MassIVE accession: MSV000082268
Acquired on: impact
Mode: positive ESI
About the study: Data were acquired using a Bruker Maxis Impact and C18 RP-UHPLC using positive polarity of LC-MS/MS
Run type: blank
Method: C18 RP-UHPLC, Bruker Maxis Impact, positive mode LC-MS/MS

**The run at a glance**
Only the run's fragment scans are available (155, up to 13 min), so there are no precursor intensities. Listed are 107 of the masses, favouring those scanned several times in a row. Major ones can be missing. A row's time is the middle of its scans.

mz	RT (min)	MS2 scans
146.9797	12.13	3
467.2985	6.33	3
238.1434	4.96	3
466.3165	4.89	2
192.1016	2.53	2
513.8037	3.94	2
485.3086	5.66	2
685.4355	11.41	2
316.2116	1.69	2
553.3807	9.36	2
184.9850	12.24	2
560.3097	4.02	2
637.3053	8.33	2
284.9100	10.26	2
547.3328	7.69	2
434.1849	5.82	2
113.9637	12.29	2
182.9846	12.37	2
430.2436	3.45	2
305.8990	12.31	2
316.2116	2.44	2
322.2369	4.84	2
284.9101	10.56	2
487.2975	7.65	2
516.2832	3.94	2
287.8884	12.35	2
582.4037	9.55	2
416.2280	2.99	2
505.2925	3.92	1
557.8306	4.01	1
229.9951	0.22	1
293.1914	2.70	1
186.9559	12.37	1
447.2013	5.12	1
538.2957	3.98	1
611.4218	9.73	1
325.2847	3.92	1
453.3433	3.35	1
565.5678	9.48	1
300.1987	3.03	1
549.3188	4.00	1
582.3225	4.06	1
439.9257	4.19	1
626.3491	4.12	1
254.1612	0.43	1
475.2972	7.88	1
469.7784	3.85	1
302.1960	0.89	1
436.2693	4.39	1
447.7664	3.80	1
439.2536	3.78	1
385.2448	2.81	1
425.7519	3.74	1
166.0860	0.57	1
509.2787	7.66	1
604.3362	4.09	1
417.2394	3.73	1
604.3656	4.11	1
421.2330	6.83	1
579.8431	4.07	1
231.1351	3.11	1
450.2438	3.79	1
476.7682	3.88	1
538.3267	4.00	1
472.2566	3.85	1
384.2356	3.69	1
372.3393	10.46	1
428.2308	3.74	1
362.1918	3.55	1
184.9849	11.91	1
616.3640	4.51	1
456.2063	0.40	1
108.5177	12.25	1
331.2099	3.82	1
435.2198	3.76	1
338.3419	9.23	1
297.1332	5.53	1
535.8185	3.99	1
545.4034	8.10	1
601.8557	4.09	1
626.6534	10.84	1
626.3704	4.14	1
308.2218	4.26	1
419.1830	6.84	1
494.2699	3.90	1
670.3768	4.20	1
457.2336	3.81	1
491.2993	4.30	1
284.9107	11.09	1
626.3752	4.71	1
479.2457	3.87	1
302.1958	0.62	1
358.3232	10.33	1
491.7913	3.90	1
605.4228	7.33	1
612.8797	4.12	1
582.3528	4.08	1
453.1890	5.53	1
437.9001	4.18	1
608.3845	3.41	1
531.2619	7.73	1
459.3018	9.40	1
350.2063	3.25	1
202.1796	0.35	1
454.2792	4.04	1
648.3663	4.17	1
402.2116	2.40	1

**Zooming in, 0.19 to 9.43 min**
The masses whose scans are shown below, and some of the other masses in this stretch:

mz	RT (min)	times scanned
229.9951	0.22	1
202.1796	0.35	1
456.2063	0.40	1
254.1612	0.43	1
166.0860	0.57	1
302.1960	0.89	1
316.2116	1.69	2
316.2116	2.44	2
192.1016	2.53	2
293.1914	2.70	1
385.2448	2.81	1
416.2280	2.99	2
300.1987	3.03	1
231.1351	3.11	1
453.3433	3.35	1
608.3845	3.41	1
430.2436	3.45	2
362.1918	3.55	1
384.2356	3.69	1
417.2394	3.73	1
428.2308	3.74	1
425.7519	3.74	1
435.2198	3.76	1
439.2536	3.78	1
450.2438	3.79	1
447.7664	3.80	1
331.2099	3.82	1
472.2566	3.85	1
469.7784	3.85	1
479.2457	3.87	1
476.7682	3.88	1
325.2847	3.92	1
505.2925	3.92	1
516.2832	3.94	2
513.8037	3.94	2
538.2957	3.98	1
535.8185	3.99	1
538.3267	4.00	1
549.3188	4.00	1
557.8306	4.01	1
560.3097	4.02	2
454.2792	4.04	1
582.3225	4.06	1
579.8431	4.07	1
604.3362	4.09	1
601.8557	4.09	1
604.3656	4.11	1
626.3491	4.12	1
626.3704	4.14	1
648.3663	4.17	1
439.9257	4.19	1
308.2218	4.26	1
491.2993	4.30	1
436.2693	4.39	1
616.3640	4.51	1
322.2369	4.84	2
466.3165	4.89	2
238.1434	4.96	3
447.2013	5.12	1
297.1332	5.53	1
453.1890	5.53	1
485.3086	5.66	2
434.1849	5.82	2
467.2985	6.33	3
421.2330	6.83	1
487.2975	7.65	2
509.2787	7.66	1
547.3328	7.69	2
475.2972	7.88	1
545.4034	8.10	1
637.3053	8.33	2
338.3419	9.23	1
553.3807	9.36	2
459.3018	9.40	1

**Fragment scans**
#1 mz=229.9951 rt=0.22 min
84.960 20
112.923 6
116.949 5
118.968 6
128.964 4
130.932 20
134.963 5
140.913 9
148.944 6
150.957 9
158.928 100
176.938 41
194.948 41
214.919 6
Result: Reads as inorganic or metal-containing ion. (p = 0.80)

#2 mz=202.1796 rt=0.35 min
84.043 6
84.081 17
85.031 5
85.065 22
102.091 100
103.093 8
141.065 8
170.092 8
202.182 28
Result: Likely 4-Hydroxy-1-(2-hydroxyethyl)-2,2,6,6-tetramethylpiperidine, CC1(C)CC(O)CC(C)(C)N1CCO (C11H23NO2, [M+H]+). (p = 0.77).
Structure candidates for C11H23NO2 [M+H]+, most likely first: 77% 4-Hydroxy-1-(2-hydroxyethyl)-2,2,6,6-tetramethylpiperidine, CC1(C)CC(O)CC(C)(C)N1CCO; 3% 1-hydroxy-2,2,6-trimethyl-6-propylpiperidin-4-ol, CCCC1(C)CC(O)CC(C)(C)N1O; 20% other
Fragment ions: m/z 84.043 C4H6NO+; m/z 84.081 C5H10N+ tetrahydropyridinium (piperidine type); m/z 85.065 C5H9O+; m/z 102.091 C5H12NO+; m/z 202.182 C11H24NO2+ (precursor)

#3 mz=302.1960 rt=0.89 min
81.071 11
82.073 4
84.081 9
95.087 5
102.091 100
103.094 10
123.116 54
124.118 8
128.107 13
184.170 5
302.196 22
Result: [M+H]+ of C15H27NO5; best candidate, uncertain: CC1(C)CC(OC(=O)CCC(=O)O)CC(C)(C)N1CCO. (p = 0.66).
Structure candidates for C15H27NO5 [M+H]+, most likely first: 66% CC1(C)CC(OC(=O)CCC(=O)O)CC(C)(C)N1CCO; 5% CC1(C)CC(O)CC(C)(C)N1CCOC(=O)CCC(=O)O; 4% CCON1C(C)(C)CC(OC(=O)CCC(=O)O)CC1(C)C; 3% CC(O)N1C(C)(C)CC(OC(=O)CCC(=O)O)CC1(C)C; 22% other
Fragment ions: m/z 84.081 C5H10N+; m/z 102.091 C5H12NO+; m/z 123.116 C9H15+; m/z 128.107 C7H14NO+; m/z 184.170 C11H22NO+; m/z 302.196 C15H28NO5+ (precursor)

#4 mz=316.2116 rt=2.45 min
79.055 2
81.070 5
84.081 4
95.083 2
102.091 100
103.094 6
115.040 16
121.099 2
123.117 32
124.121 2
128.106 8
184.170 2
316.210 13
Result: Ion C16H30NO5+, likely [M+H]+ of C16H29NO5; structure open. (p = 0.91). Likely class: Fatty Acyls.
Structure candidates for C16H29NO5 [M+H]+, most likely first: 11% COC(=O)CCC(=O)OCCN1C(C)(C)CC(O)CC1(C)C; 3% CC1(C)CC(OC(=O)CCCC(=O)O)CC(C)(C)N1CCO (in silico); 3% COC(=O)CCC(=O)OC1CC(C)(C)N(CCO)C(C)(C)C1 (in silico); 83% other
Fragment ions: m/z 81.070 C6H9+; m/z 84.081 C5H10N+; m/z 102.091 C5H12NO+; m/z 115.040 C5H7O3+; m/z 123.117 C9H15+; m/z 128.106 C7H14NO+; m/z 316.210 C16H30NO5+ (precursor)

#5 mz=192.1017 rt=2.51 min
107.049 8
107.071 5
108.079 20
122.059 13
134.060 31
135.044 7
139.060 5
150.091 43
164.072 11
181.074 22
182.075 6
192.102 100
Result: Ion formula C11H14NO2+; adduct and structure open. (p = 1.00).
Fragment ions: m/z 107.049 C7H7O+ loss of C4H7NO; m/z 108.079 C7H10N+ loss of C4H4O2; m/z 134.060 C8H8NO+ loss of C3H6O; m/z 135.044 C8H7O2+ loss of C3H7N; m/z 150.091 C9H12NO+ loss of C2H2O; m/z 192.102 C11H14NO2+ (precursor)

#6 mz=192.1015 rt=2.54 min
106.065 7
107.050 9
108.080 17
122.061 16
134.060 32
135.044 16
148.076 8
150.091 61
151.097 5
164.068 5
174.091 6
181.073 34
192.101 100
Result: Ion formula C11H14NO2+; adduct and structure open. (p = 1.00).
Fragment ions: m/z 106.065 C7H8N+ loss of C4H6O2; m/z 107.050 C7H7O+ loss of C4H7NO; m/z 108.080 C7H10N+ loss of C4H4O2; m/z 122.061 C7H8NO+ loss of C4H6O; m/z 134.060 C8H8NO+ loss of C3H6O; m/z 135.044 C8H7O2+ loss of C3H7N; m/z 148.076 C9H10NO+ loss of C2H4O; m/z 150.091 C9H12NO+ loss of C2H2O; m/z 174.091 C11H12NO+ loss of H2O; m/z 192.101 C11H14NO2+ (precursor)

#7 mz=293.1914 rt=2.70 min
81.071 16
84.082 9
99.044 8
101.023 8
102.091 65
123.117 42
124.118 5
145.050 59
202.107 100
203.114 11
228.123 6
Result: Fragments with one fitting formula: 123.117 C9H15+, 81.071 C6H9+. Formula: undetermined. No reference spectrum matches.

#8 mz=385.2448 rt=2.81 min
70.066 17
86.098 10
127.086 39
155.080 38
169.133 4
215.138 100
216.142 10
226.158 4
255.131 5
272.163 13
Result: Ion C18H33N4O5+, likely [M+H]+ of C18H32N4O5; structure open. (p = 0.98).
Structure candidates for C18H32N4O5 [M+H]+, most likely first: 11% CCC(C)C(N)C(=O)NCC(=O)N1CCCC1C(=O)NC(C(=O)O)C(C)C (in silico); 11% CC(C)CC(N)C(=O)NCC(=O)N1CCCC1C(=O)NC(C(=O)O)C(C)C (in silico); 78% other
Fragment ions: m/z 70.066 C4H8N+; m/z 127.086 C6H11N2O+; m/z 155.080 C7H11N2O2+; m/z 215.138 C10H19N2O3+; m/z 272.163 C17H22NO2+

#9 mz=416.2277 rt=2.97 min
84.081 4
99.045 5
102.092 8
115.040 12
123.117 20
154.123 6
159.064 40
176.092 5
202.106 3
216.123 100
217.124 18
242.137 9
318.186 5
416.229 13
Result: Ion C20H34NO8+, likely [M+H]+ of C20H33NO8; structure open. (p = 0.97).
Structure candidates for C20H33NO8 [M+H]+, most likely first: 17% COC(=O)CCC(=O)OCCN1C(C)(C)CC(OC(=O)CCC(=O)O)CC1(C)C (in silico); 83% other
Fragment ions: m/z 102.092 C5H12NO+; m/z 115.040 C5H7O3+; m/z 123.117 C9H15+; m/z 154.123 C9H16NO+; m/z 159.064 C7H11O4+; m/z 176.092 C7H14NO4+; m/z 216.123 C10H18NO4+; m/z 242.137 C12H20NO4+; m/z 416.229 C20H34NO8+ (precursor)

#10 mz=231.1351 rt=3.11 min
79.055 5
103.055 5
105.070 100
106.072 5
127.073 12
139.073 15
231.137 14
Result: [M+H]+ of C11H14N6; best candidate, uncertain: 2-N-[(2-methylphenyl)methyl]-1,3,5-triazine-2,4,6-triamine, Cc1ccccc1CNc1nc(N)nc(N)n1. (p = 0.51).
Structure candidates for C11H14N6 [M+H]+, most likely first: 51% 2-N-[(2-methylphenyl)methyl]-1,3,5-triazine-2,4,6-triamine, Cc1ccccc1CNc1nc(N)nc(N)n1; 4% 2-N-[(4-methylphenyl)methyl]-1,3,5-triazine-2,4,6-triamine, Cc1ccc(CNc2nc(N)nc(N)n2)cc1; 45% other
Fragment ions: m/z 79.055 C6H7+; m/z 231.137 C11H15N6+ (precursor)

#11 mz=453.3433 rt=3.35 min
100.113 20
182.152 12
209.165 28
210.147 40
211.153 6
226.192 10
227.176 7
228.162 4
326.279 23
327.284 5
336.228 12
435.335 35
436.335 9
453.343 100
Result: Ion formula C24H45N4O4+; adduct and structure open. (p = 1.00).
Fragment ions: m/z 100.113 C6H14N+; m/z 209.165 C12H21N2O+; m/z 210.147 C12H20NO2+; m/z 227.176 C12H23N2O2+; m/z 326.279 C18H36N3O2+; m/z 336.228 C18H30N3O3+; m/z 435.335 C24H43N4O3+ loss of H2O; m/z 453.343 C24H45N4O4+ (precursor)

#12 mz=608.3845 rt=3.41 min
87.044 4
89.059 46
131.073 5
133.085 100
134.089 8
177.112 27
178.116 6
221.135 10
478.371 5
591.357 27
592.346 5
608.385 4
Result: [M+NH4]+ of C26H54O14. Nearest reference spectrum HO-PEG13-OH, OCCOCCOCCOCCOCCOCCOCCOCCOCCOCCOCCOCCOCCO; the fit is partial, so an isomer is as likely.
Fragment ions: m/z 87.044 C4H7O2+; m/z 89.059 C4H9O2+; m/z 133.085 C6H13O3+; m/z 177.112 C8H17O4+; m/z 608.385 C26H58NO14+ (precursor)

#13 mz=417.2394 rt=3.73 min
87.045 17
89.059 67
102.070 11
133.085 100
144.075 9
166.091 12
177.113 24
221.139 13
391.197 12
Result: Probably not a sample metabolite as such: magnesium adduct ion, MgC13H37N4O9+. (p = 0.59)

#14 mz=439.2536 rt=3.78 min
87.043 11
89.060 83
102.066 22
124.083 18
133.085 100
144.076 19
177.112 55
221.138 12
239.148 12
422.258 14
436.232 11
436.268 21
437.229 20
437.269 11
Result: Fragments with one fitting formula: 89.060 C4H9O2+, 87.043 C4H7O2+. Formula: undetermined. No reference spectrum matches.

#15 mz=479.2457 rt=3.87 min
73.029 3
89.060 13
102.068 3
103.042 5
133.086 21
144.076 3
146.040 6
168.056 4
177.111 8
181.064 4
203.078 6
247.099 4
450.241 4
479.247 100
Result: Fragments with one fitting formula: 89.060 C4H9O2+, 73.029 C3H5O2+. Formula: undetermined. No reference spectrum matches.

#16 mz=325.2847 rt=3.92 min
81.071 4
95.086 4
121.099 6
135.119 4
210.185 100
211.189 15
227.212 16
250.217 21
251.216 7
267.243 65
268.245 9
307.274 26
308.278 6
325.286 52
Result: Ion formula C19H37N2O2+; adduct and structure open. (p = 0.98).
Fragment ions: m/z 95.086 C7H11+; m/z 210.185 C13H24NO+; m/z 227.212 C13H27N2O+ loss of C6H10O; m/z 250.217 C16H28NO+ loss of C3H9NO; m/z 267.243 C16H31N2O+ loss of C3H6O; m/z 307.274 C19H35N2O+ loss of H2O; m/z 325.286 C19H37N2O2+ (precursor)

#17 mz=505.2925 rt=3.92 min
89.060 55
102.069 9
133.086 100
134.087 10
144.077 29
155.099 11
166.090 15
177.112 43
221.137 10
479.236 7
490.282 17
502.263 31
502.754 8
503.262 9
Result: Fragments with one fitting formula: 89.060 C4H9O2+. Formula: undetermined. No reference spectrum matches.

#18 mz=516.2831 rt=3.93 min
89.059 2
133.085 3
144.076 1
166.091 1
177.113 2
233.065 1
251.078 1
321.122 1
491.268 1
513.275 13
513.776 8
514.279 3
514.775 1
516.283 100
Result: Fragments with one fitting formula: 144.076 C5H10N3O2+, 89.059 C4H9O2+. Formula: undetermined. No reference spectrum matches.

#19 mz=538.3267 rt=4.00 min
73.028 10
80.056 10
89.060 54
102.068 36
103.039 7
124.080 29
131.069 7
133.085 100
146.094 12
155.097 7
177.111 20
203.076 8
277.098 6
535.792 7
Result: Fragments with one fitting formula: 103.039 C4H7O3+, 89.060 C4H9O2+, 73.028 C3H5O2+. Formula: undetermined. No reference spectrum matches.

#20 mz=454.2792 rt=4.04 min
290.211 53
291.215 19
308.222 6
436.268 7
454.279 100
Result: Ion C24H40NO7+, likely [M+H]+ of C24H39NO7; structure open. (p = 0.87).
Fragment ions: m/z 290.211 C18H28NO2+; m/z 308.222 C18H30NO3+; m/z 436.268 C24H38NO6+ loss of H2O; m/z 454.279 C24H40NO7+ (precursor)

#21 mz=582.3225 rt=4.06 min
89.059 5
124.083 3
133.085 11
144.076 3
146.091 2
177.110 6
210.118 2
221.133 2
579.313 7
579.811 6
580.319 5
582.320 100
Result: Fragments with one fitting formula: 146.091 C5H12N3O2+, 144.076 C5H10N3O2+, 89.059 C4H9O2+. Formula: undetermined. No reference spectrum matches.

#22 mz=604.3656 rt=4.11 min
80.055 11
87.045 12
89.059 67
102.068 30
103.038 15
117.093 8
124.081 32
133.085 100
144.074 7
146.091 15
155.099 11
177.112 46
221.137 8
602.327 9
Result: Fragments with one fitting formula: 103.038 C4H7O3+, 89.059 C4H9O2+, 87.045 C4H7O2+. Formula: undetermined. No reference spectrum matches.

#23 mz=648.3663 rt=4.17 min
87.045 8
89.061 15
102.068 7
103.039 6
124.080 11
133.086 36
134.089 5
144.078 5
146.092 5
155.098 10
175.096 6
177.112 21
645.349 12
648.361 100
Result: Fragments with one fitting formula: 103.039 C4H7O3+, 89.061 C4H9O2+, 87.045 C4H7O2+. Formula: undetermined. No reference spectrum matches.

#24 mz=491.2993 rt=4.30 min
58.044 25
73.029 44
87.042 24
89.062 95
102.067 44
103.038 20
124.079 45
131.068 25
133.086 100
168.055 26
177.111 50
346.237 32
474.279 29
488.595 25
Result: Fragments with one fitting formula: 103.038 C4H7O3+, 73.029 C3H5O2+. Formula: undetermined. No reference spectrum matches.

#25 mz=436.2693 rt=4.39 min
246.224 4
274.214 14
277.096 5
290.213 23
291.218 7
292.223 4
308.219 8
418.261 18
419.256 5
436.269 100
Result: Ion formula C24H38NO6+; adduct and structure open. (p = 0.99).
Fragment ions: m/z 274.214 C18H28NO+; m/z 277.096 C14H15NO5+•; m/z 418.261 C24H36NO5+ loss of H2O; m/z 436.269 C24H38NO6+ (precursor)

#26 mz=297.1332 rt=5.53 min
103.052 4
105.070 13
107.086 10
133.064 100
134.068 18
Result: Ion C15H21O6+, likely [M+H]+ of C15H20O6; structure open. (p = 0.92).
Fragment ions: m/z 105.070 C8H9+; m/z 107.086 C8H11+; m/z 133.064 C9H9O+

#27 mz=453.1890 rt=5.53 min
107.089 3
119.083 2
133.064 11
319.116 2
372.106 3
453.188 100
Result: Ion C24H30NaO7+, likely [M+Na]+ of C24H30O7; structure open. This ion alone may not settle the call. (p = 0.78).
Fragment ions: m/z 133.064 C9H9O+; m/z 453.188 C24H30NaO7+ (precursor)

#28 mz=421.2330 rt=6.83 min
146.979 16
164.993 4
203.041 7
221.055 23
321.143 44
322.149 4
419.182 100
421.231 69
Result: Ion formula C18H39NaO7P+; adduct and structure open. This ion alone may not settle the call.

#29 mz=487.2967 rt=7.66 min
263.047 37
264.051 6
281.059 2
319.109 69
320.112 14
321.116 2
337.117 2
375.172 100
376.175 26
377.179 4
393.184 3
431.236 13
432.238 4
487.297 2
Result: [M+H]+ of C29H43O4P; best candidate, uncertain: CC(C)(C)c1cc2c(c(C(C)(C)C)c1)OP(=O)(O)Oc1c(cc(C(C)(C)C)cc1C(C)(C)C)C2. (p = 0.53).
Structure candidates for C29H43O4P [M+H]+, most likely first: 53% CC(C)(C)c1cc2c(c(C(C)(C)C)c1)OP(=O)(O)Oc1c(cc(C(C)(C)C)cc1C(C)(C)C)C2; 4% CC(C)(C)c1ccc2c(C(C)(C)C)c1Cc1c(C(C)(C)C)ccc(c1C(C)(C)C)OP(=O)(O)O2; 4% COP1(=O)Oc2c(cc(C(C)(C)C)cc2C(C)(C)C)-c2cc(C(C)(C)C)cc(C(C)(C)C)c2O1; 4% CC(C)(C)c1cc2c(c(C(C)(C)C)c1)Cc1c(cc(C(C)(C)C)cc1C(C)(C)C)OP(=O)(O)O2; 35% other
Fragment ions: m/z 319.109 C17H20O4P+; m/z 375.172 C21H28O4P+; m/z 431.236 C25H36O4P+ loss of C4H8; m/z 487.297 C29H44O4P+ (precursor)

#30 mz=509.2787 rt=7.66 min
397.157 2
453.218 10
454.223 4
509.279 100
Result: Elutes with scan 29, and together they fit one molecule, C29H43O4P, as [M+H]+ there and [M+Na]+ here. So this ion is probably C29H43NaO4P+.
Fragment ions: m/z 453.218 C25H35NaO4P+ loss of C4H8; m/z 509.279 C29H43NaO4P+ (precursor)

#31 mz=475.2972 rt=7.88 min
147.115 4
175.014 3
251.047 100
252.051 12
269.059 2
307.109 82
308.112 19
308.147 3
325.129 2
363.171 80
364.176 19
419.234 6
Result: Ion C28H44O4P+, likely [M+H]+ of C28H43O4P; structure open. (p = 0.90).
Fragment ions: m/z 251.047 C12H12O4P+; m/z 307.109 C16H20O4P+; m/z 363.171 C20H28O4P+; m/z 419.234 C24H36O4P+ loss of C4H8

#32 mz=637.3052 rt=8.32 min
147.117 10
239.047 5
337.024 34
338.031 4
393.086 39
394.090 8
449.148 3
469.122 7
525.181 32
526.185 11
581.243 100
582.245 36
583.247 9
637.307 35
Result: Best ion formula, uncertain: C33H51O8P2+. (p = 0.58).
Structure candidates for C33H50O8P2 [M+H]+, most likely first: 47% CC(C)(C)c1ccc(OP2(=O)OCC3(CO2)COP(=O)(Oc2ccc(C(C)(C)C)cc2C(C)(C)C)OC3)c(C(C)(C)C)c1; 53% other
Fragment ions: m/z 147.117 C11H15+; m/z 393.086 C15H23O8P2+; m/z 525.181 C25H35O8P2+; m/z 581.243 C29H43O8P2+ loss of C4H8; m/z 637.307 C33H51O8P2+ (precursor)

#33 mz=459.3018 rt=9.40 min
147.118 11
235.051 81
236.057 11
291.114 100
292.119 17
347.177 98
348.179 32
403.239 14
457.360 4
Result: Ion C28H44O3P+, likely [M+H]+ of C28H43O3P; structure open. (p = 0.91).
Structure candidates for C28H43O3P [M+H]+, most likely first: 49% bis(2,4-ditert-butylphenyl) hydrogen phosphite, CC(C)(C)c1ccc(OP(O)Oc2ccc(C(C)(C)C)cc2C(C)(C)C)c(C(C)(C)C)c1; 3% bis(3,5-ditert-butylphenyl) hydrogen phosphite, CC(C)(C)c1cc(OP(O)Oc2cc(C(C)(C)C)cc(C(C)(C)C)c2)cc(C(C)(C)C)c1; 3% bis(3,4-ditert-butylphenyl) hydrogen phosphite, CC(C)(C)c1ccc(OP(O)Oc2ccc(C(C)(C)C)c(C(C)(C)C)c2)cc1C(C)(C)C; 45% other
Fragment ions: m/z 147.118 C11H15+; m/z 235.051 C12H12O3P+; m/z 291.114 C16H20O3P+; m/z 347.177 C20H28O3P+; m/z 403.239 C24H36O3P+ loss of C4H8

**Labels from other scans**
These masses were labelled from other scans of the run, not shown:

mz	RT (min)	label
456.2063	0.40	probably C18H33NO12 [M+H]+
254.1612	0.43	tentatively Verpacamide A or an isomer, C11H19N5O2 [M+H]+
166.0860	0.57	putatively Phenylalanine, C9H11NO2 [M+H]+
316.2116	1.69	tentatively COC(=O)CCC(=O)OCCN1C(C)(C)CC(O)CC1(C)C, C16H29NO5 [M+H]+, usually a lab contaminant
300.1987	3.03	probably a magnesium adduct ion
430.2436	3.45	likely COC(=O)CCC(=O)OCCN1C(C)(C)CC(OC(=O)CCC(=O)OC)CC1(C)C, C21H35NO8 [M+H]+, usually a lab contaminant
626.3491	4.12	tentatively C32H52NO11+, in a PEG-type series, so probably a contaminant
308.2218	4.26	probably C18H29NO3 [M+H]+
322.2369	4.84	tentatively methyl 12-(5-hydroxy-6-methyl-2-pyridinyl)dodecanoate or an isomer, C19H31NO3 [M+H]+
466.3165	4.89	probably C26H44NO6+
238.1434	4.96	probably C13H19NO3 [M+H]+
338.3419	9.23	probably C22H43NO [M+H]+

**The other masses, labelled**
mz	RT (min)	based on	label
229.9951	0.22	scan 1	probably an inorganic or metal-containing ion
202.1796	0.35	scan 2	likely 4-Hydroxy-1-(2-hydroxyethyl)-2,2,6,6-tetramethylpiperidine, C11H23NO2 [M+H]+, usually a lab contaminant
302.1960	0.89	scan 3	tentatively CC1(C)CC(OC(=O)CCC(=O)O)CC(C)(C)N1CCO, C15H27NO5 [M+H]+, usually a lab contaminant
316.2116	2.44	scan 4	probably C16H29NO5 [M+H]+
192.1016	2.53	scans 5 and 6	C11H14NO2+
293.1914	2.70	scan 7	unassigned
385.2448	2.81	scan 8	probably C18H32N4O5 [M+H]+
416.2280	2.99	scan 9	probably C20H33NO8 [M+H]+
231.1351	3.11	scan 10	tentatively 2-N-[(2-methylphenyl)methyl]-1,3,5-triazine-2,4,6-triamine, C11H14N6 [M+H]+
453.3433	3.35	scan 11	C24H45N4O4+
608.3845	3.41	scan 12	tentatively HO-PEG13-OH or an isomer, C26H54O14 [M+NH4]+, usually a lab contaminant
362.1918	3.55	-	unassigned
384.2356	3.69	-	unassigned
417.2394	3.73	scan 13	probably a magnesium adduct ion
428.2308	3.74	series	probably an ethoxylated polymer, one of a series 44.026 Da apart in neutral mass
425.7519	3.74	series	probably an ethoxylated polymer, one of a series 44.026 Da apart in neutral mass
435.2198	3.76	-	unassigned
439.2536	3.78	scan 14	unassigned
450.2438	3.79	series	probably an ethoxylated polymer, one of a series 44.026 Da apart in neutral mass
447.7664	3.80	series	probably an ethoxylated polymer, one of a series 44.026 Da apart in neutral mass
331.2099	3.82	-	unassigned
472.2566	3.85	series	probably an ethoxylated polymer, one of a series 44.026 Da apart in neutral mass
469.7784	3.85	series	probably an ethoxylated polymer, one of a series 44.026 Da apart in neutral mass
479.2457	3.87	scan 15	unassigned
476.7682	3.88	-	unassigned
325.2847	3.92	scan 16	C19H37N2O2+
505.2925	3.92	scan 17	unassigned
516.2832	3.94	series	probably an ethoxylated polymer, one of a series 44.026 Da apart in neutral mass
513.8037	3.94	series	probably an ethoxylated polymer, one of a series 44.026 Da apart in neutral mass
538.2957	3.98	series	probably an ethoxylated polymer, one of a series 44.026 Da apart in neutral mass
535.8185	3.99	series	probably an ethoxylated polymer, one of a series 44.026 Da apart in neutral mass
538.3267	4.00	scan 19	unassigned
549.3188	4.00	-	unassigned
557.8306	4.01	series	probably an ethoxylated polymer, one of a series 44.026 Da apart in neutral mass
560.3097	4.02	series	probably an ethoxylated polymer, one of a series 44.026 Da apart in neutral mass
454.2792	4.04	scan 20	probably C24H39NO7 [M+H]+
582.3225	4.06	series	probably an ethoxylated polymer, one of a series 44.026 Da apart in neutral mass
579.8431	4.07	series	probably an ethoxylated polymer, one of a series 44.026 Da apart in neutral mass
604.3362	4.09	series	probably an ethoxylated polymer, one of a series 44.026 Da apart in neutral mass
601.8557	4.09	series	probably an ethoxylated polymer, one of a series 44.026 Da apart in neutral mass
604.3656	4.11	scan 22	unassigned
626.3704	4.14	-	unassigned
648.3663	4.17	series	probably an ethoxylated polymer, one of a series 44.026 Da apart in neutral mass
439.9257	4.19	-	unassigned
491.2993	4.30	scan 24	unassigned
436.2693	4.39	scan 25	C24H38NO6+
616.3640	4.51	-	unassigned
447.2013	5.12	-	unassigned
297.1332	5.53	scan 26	probably C15H20O6 [M+H]+
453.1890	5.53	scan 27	probably C24H30O7 [M+Na]+
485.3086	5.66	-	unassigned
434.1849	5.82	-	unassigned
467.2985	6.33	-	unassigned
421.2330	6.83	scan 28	probably C18H39NaO7P+
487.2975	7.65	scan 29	tentatively CC(C)(C)c1cc2c(c(C(C)(C)C)c1)OP(=O)(O)Oc1c(cc(C(C)(C)C)cc1C(C)(C)C)C2, C29H43O4P [M+H]+, usually a lab contaminant
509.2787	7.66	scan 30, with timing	probably [M+Na]+ of the molecule that gives 487.2975 (C29H43O4P), usually a lab contaminant
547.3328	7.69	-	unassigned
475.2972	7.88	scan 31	probably C28H43O4P [M+H]+
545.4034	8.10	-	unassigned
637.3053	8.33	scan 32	tentatively C33H51O8P2+
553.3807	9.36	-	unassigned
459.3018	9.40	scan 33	probably C28H43O3P [M+H]+

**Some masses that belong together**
- At 7.65 min, 2 masses probably come from one molecule, tentatively CC(C)(C)c1cc2c(c(C(C)(C)C)c1)OP(=O)(O)Oc1c(cc(C(C)(C)C)cc1C(C)(C)C)C2 (C29H43O4P), usually a lab contaminant: 487.2975 [M+H]+ and 509.2787 [M+Na]+.